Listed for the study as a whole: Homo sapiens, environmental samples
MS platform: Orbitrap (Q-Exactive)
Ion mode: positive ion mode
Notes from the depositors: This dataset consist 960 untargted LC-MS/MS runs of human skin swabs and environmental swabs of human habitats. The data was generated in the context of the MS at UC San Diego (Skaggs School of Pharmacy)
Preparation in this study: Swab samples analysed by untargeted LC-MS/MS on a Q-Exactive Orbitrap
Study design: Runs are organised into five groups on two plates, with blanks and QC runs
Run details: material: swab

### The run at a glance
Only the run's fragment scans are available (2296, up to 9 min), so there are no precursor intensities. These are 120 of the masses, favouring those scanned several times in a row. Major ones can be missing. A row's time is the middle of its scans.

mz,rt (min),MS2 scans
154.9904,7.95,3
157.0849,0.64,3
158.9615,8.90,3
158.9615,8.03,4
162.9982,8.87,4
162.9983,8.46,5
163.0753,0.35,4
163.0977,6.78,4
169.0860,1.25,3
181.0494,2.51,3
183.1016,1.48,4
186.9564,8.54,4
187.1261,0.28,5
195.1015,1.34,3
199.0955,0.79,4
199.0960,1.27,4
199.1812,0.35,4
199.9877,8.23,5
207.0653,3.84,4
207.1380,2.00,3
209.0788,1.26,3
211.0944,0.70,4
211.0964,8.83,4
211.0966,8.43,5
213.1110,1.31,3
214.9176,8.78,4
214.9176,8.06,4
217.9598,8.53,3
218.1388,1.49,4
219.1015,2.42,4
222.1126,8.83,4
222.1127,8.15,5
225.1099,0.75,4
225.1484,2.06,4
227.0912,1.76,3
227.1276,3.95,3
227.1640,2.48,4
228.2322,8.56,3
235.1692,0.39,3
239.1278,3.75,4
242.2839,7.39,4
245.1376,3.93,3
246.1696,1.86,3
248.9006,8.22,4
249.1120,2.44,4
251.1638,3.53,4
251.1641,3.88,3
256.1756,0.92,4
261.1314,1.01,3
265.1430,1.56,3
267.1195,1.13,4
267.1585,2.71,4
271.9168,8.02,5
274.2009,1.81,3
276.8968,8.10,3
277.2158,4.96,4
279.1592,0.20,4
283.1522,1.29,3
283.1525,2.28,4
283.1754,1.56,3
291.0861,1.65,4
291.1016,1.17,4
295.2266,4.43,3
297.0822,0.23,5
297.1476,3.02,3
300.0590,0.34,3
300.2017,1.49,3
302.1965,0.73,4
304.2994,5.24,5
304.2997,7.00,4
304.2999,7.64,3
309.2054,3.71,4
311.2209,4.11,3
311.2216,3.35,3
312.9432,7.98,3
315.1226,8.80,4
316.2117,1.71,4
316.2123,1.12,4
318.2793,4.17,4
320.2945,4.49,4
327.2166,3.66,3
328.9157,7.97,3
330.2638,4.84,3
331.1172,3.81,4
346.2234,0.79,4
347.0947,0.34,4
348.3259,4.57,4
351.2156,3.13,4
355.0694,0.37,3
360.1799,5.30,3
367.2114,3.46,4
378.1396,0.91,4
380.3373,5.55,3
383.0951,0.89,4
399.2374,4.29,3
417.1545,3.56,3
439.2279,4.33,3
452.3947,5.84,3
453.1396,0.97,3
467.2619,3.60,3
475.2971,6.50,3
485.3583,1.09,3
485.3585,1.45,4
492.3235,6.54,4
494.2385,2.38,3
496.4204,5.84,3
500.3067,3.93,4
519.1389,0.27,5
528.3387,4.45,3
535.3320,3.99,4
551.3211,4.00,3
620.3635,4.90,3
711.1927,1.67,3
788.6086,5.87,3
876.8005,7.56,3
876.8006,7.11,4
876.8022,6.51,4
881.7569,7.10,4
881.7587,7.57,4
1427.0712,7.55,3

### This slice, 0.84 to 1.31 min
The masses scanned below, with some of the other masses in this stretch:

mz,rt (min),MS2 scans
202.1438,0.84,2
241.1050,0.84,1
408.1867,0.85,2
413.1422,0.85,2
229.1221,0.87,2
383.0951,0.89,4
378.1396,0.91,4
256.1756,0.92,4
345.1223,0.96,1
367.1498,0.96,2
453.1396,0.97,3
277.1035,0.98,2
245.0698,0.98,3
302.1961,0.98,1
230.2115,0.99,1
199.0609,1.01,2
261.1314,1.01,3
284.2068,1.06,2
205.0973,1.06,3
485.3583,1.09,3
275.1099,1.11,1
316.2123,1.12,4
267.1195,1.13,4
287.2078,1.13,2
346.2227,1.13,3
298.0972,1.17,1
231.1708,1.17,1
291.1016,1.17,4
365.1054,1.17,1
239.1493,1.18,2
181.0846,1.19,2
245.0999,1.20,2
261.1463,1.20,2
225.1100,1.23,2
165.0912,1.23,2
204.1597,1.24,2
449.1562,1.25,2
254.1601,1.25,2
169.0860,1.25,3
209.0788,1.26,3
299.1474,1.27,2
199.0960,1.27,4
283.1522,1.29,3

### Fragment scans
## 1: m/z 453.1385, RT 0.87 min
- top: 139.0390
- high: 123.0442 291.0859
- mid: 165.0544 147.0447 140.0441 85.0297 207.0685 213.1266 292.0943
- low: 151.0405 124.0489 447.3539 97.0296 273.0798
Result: Tentatively Catechin 7-O-glucopyranoside, OCC1OC(Oc2cc(O)c3c(c2)OC(c2ccc(O)c(O)c2)C(O)C3)C(O)C(O)C1O or a related isomer (C21H24O11, [M+H]+). (p = 0.50).
Fragment ions: 123.0442 = C7H7O2+ | 139.0390 = C7H7O3+ | 147.0447 = C9H7O2+ | 165.0544 = C9H9O3+ | 213.1266 = C15H17O+ | 291.0859 = C15H15O6+

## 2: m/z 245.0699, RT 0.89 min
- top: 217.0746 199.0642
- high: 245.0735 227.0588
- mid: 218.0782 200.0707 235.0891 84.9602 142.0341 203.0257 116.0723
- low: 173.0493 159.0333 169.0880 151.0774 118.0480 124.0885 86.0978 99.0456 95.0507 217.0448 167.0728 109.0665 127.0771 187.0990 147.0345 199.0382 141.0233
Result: Likely metal adduct ion. (p = 0.85)

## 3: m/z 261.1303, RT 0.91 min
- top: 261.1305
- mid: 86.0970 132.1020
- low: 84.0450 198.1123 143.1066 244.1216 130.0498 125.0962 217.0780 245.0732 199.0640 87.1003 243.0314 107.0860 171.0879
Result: Likely inorganic or metal-containing ion. A better scan would help confirm this. (p = 0.78)

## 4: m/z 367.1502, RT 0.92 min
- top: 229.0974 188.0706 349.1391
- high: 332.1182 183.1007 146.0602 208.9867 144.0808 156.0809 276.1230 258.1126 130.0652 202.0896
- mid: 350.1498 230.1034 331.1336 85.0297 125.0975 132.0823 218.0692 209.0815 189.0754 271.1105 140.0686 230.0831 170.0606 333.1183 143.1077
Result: Likely 1-beta-D-Glucopyranosyl-L-tryptophan, NC(Cc1cn(C2OC(CO)C(O)C(O)C2O)c2ccccc12)C(=O)O or a close isomer (C17H22N2O7, [M+H]+). (p = 0.83).
Fragment ions: 130.0652 = C9H8N+ | 143.1077 = C8H15O2+ | 144.0808 = C10H10N+ | 146.0602 = C9H8NO+ | 156.0809 = C11H10N+ | 170.0606 = C11H8NO+ | 188.0706 = C11H10NO2+ | 209.0815 = C11H13O4+ | 218.0692 = C11H10N2O3+• | 229.0974 = C13H13N2O2+ | 258.1126 = C15H16NO3+ | 276.1230 = C15H18NO4+ | 349.1391 = C17H21N2O6+

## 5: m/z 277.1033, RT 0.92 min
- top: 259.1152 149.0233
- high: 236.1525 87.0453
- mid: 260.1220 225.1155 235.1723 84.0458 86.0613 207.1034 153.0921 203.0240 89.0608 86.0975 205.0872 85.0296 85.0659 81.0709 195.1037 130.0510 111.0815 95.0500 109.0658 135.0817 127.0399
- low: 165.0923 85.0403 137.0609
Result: By mass alone: 127.0399 C6H7O3+, 109.0658 C7H9O+, 95.0500 C6H7O+.

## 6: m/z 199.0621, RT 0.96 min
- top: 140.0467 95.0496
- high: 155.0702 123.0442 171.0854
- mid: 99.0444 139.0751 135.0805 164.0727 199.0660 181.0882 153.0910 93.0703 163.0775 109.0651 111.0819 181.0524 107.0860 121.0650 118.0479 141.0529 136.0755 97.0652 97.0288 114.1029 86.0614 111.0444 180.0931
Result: By mass alone: 123.0442 C7H7O2+, 121.0650 C8H9O+, 111.0444 C6H7O2+, 109.0651 C7H9O+, 107.0860 C8H11+, 99.0444 C5H7O2+, 97.0652 C6H9O+, 97.0288 C5H5O2+, 95.0496 C6H7O+, 93.0703 C7H9+.

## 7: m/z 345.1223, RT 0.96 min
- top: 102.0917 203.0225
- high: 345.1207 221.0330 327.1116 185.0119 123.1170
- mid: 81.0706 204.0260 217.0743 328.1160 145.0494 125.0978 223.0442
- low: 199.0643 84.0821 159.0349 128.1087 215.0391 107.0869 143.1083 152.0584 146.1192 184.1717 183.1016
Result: Tentative formulas, best first: C13H21N4O5S+, score 0.15. Neutral losses: H2O to 327.1116. By mass alone: 123.1170 C9H15+, 102.0917 C5H12NO+, 81.0706 C6H9+.

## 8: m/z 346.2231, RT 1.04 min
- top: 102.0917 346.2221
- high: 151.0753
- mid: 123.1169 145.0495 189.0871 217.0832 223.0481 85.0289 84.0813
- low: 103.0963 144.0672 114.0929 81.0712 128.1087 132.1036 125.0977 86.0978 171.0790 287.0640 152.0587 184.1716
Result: Likely formula C17H31NO6 ([M+H]+, ion C17H32NO6+). A better scan would help confirm this. (p = 0.88).
Candidates for C17H31NO6 [M+H]+, with the chance of each: CC1(C)CC(O)CC(C)(C)N1CCOC(=O)CCC(=O)OCCO (in silico): 0.13 | COC(=O)CC(OCCN1C(C)(C)CC(O)CC1(C)C)C(=O)OC: 0.04 | none of these: 0.83
Fragment ions: 84.0813 = C5H10N+ | 85.0289 = C4H5O2+ | 102.0917 = C5H12NO+ | 123.1169 = C9H15+ | 145.0495 = C6H9O4+ | 151.0753 = C9H11O2+ | 346.2221 = C17H32NO6+ precursor

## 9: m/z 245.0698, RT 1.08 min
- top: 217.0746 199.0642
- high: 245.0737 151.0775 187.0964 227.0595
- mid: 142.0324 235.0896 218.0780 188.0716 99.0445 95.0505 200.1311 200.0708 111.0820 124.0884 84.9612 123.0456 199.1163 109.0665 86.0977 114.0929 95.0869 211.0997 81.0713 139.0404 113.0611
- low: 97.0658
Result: Likely metal adduct ion. A better scan would help confirm this. (p = 0.83)

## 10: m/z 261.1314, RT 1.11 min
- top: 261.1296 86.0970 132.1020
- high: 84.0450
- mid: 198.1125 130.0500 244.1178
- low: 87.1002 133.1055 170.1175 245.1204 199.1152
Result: By mass alone: 86.0970 C5H12N+, 84.0450 C4H6NO+. Often a marker: 86.0970 (leucine or isoleucine immonium), 84.0450 (glutamate or glutamine fragment); isomers are possible.

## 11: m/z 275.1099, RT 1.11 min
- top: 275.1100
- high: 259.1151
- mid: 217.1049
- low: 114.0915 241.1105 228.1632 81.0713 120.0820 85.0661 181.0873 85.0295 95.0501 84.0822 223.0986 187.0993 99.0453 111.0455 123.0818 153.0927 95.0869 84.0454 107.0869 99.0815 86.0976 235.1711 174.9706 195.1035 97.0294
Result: Best ion formula, uncertain: C10H20NaO7+. A better scan would help confirm this.

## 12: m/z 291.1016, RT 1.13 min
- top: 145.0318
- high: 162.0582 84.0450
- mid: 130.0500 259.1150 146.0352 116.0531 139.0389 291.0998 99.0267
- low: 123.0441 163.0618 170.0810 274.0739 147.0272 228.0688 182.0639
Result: [M+H]+ of C11H18N2O5S; best candidate, uncertain: CC=CSCC(NC(=O)CCC(N)C(=O)O)C(=O)O. (p = 0.64).
Candidates for C11H18N2O5S [M+H]+, with the chance of each: CC=CSCC(NC(=O)CCC(N)C(=O)O)C(=O)O: 0.64 | none of these: 0.36
Fragment ions: 84.0450 = C4H6NO+ | 99.0267 = C5H7S+ | 116.0531 = C5H10NS+ | 130.0500 = C5H8NO3+ | 139.0389 = C7H7O3+ | 145.0318 = C6H9O2S+ | 162.0582 = C6H12NO2S+ | 291.0998 = C11H19N2O5S+ precursor

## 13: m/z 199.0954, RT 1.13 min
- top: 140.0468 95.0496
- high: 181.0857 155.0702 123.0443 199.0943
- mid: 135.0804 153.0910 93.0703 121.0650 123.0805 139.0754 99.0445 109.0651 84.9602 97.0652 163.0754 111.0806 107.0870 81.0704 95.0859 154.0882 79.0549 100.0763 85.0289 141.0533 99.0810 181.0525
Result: Likely formula C10H14O4 ([M+H]+, ion C10H15O4+). A better scan would help confirm this. (p = 0.79).
Fragment ions: 79.0549 = C6H7+ | 81.0704 = C6H9+ | 85.0289 = C4H5O2+ | 93.0703 = C7H9+ | 95.0496 = C6H7O+ | 95.0859 = C7H11+ | 97.0652 = C6H9O+ | 99.0445 = C5H7O2+ | 99.0810 = C6H11O+ | 109.0651 = C7H9O+ | 111.0806 = C7H11O+ | 121.0650 = C8H9O+ | 123.0443 = C7H7O2+ | 123.0805 = C8H11O+ | 135.0804 = C9H11O+ | 139.0754 = C8H11O2+ | 140.0468 = C7H8O3+• | 153.0910 = C9H13O2+ | 155.0702 = C8H11O3+ | 163.0754 = C10H11O2+ | 181.0857 = C10H13O3+ | 199.0943 = C10H15O4+ precursor

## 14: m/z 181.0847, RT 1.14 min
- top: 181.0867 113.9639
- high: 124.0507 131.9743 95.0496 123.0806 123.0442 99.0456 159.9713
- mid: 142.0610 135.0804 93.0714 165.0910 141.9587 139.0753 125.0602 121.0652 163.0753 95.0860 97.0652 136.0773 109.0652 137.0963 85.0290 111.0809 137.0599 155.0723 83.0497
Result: Best ion formula, uncertain: C10H13O3+.

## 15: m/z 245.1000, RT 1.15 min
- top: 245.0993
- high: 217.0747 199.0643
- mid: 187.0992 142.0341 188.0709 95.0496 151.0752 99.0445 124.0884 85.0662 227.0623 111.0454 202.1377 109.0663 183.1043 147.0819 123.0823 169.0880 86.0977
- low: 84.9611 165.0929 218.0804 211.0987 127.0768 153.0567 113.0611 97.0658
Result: By mass alone: 95.0496 C6H7O+.

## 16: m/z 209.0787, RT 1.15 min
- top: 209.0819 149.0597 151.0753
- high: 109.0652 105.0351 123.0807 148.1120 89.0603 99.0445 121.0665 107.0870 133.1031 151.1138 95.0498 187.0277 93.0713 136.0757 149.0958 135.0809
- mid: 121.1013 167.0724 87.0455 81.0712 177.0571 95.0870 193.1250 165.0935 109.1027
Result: By mass alone: 123.0807 C8H11O+, 109.0652 C7H9O+, 99.0445 C5H7O2+, 95.0498 C6H7O+, 89.0603 C4H9O2+. Often a marker: 89.0603 (polyethylene glycol unit); isomers are possible.

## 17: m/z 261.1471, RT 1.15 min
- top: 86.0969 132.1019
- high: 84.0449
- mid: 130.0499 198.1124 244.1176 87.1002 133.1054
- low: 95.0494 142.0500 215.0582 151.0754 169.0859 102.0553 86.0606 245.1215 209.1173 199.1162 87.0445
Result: By mass alone: 86.0969 C5H12N+, 84.0449 C4H6NO+. Often a marker: 86.0969 (leucine or isoleucine immonium), 84.0449 (glutamate or glutamine fragment); isomers are possible.

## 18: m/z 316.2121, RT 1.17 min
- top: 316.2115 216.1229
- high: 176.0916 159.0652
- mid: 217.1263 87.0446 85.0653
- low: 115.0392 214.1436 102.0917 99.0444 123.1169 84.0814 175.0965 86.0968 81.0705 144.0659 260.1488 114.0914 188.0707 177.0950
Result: [M+H]+ of C16H29NO5; best candidate, uncertain: COC(=O)CCC(=O)OCCN1C(C)(C)CC(O)CC1(C)C. (p = 0.64).
Candidates for C16H29NO5 [M+H]+, with the chance of each: COC(=O)CCC(=O)OCCN1C(C)(C)CC(O)CC1(C)C: 0.64 | C=C(CC(=O)OC)OOCCN1C(C)(C)CC(O)CC1(C)C: 0.06 | COC(=O)CCC(=O)OCCN1C(C)(C)CCC(O)C1(C)C: 0.03 | none of these: 0.27
Fragment ions: 84.0814 = C5H10N+ | 85.0653 = C5H9O+ | 87.0446 = C4H7O2+ | 99.0444 = C5H7O2+ | 102.0917 = C5H12NO+ | 115.0392 = C5H7O3+ | 123.1169 = C9H15+ | 159.0652 = C7H11O4+ | 176.0916 = C7H14NO4+ | 214.1436 = C11H20NO3+ | 216.1229 = C10H18NO4+ | 316.2115 = C16H30NO5+ precursor

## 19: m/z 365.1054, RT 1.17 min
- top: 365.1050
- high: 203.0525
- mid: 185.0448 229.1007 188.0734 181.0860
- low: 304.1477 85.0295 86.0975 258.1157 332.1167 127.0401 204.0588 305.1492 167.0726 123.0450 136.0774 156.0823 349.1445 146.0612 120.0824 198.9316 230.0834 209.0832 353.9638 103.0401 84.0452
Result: Neutral losses: C6H10O5 to 203.0525. By mass alone: 123.0450 C7H7O2+, 84.0452 C4H6NO+.

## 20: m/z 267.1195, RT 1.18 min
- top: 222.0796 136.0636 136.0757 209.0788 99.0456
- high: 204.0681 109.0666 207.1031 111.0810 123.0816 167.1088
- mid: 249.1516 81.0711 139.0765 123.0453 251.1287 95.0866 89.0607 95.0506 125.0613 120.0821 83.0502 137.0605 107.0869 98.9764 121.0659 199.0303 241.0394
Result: By mass alone: 111.0810 C7H11O+.

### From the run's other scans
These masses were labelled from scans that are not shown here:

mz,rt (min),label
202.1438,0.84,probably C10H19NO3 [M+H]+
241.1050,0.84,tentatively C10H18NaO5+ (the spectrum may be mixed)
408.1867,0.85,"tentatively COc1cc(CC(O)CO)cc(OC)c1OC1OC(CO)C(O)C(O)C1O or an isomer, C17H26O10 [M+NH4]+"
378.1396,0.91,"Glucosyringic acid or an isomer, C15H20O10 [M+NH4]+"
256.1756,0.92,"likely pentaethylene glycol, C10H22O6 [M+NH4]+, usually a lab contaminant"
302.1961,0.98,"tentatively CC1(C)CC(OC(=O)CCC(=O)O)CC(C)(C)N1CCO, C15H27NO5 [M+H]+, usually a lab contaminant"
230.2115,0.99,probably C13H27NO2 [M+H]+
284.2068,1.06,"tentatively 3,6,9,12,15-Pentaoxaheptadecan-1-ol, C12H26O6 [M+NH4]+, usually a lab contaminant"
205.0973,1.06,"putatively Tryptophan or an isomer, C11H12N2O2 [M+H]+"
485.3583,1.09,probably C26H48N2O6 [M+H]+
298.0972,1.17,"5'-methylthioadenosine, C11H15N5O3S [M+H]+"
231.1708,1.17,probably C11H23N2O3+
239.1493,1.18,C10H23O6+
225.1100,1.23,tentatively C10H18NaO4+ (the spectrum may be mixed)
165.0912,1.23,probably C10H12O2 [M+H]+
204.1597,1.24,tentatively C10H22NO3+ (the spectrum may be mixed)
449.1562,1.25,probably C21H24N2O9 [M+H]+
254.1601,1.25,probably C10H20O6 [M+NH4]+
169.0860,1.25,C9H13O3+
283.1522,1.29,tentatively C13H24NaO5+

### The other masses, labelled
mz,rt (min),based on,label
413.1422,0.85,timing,probably [M+Na]+ of the molecule that gives 408.1867 (tentatively COc1cc(CC(O)CO)cc(OC)c1OC1OC(CO)C(O)C(O)C1O or an isomer)
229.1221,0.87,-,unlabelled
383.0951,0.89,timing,probably [M+Na]+ of the molecule that gives 378.1396 (Glucosyringic acid or an isomer)
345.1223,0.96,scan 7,unlabelled
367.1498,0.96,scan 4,"likely 1-beta-D-Glucopyranosyl-L-tryptophan or an isomer, C17H22N2O7 [M+H]+"
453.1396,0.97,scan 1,"tentatively Catechin 7-O-glucopyranoside or an isomer, C21H24O11 [M+H]+"
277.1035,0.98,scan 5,unlabelled
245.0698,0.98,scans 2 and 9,probably a metal adduct ion
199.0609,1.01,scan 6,unlabelled
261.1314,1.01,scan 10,unlabelled
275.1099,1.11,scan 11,tentatively C10H20NaO7+
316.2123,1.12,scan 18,"tentatively COC(=O)CCC(=O)OCCN1C(C)(C)CC(O)CC1(C)C, C16H29NO5 [M+H]+, usually a lab contaminant"
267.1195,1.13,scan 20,unlabelled
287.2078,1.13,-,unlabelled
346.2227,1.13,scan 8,probably C17H31NO6 [M+H]+
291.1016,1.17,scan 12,"tentatively CC=CSCC(NC(=O)CCC(N)C(=O)O)C(=O)O, C11H18N2O5S [M+H]+"
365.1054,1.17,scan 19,unlabelled
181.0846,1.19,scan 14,tentatively C10H13O3+
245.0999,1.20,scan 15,unlabelled
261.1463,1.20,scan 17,unlabelled
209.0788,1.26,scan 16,unlabelled
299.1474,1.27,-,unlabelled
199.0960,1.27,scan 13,probably C10H14O4 [M+H]+

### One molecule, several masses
- At 0.85 min, 2 masses probably come from one molecule, tentatively COc1cc(CC(O)CO)cc(OC)c1OC1OC(CO)C(O)C(O)C1O or an isomer (C17H26O10): 408.1867 [M+NH4]+ and 413.1422 [M+Na]+.
- At 0.91 min, 2 masses probably come from one molecule, Glucosyringic acid or an isomer (C15H20O10): 378.1396 [M+NH4]+ and 383.0951 [M+Na]+.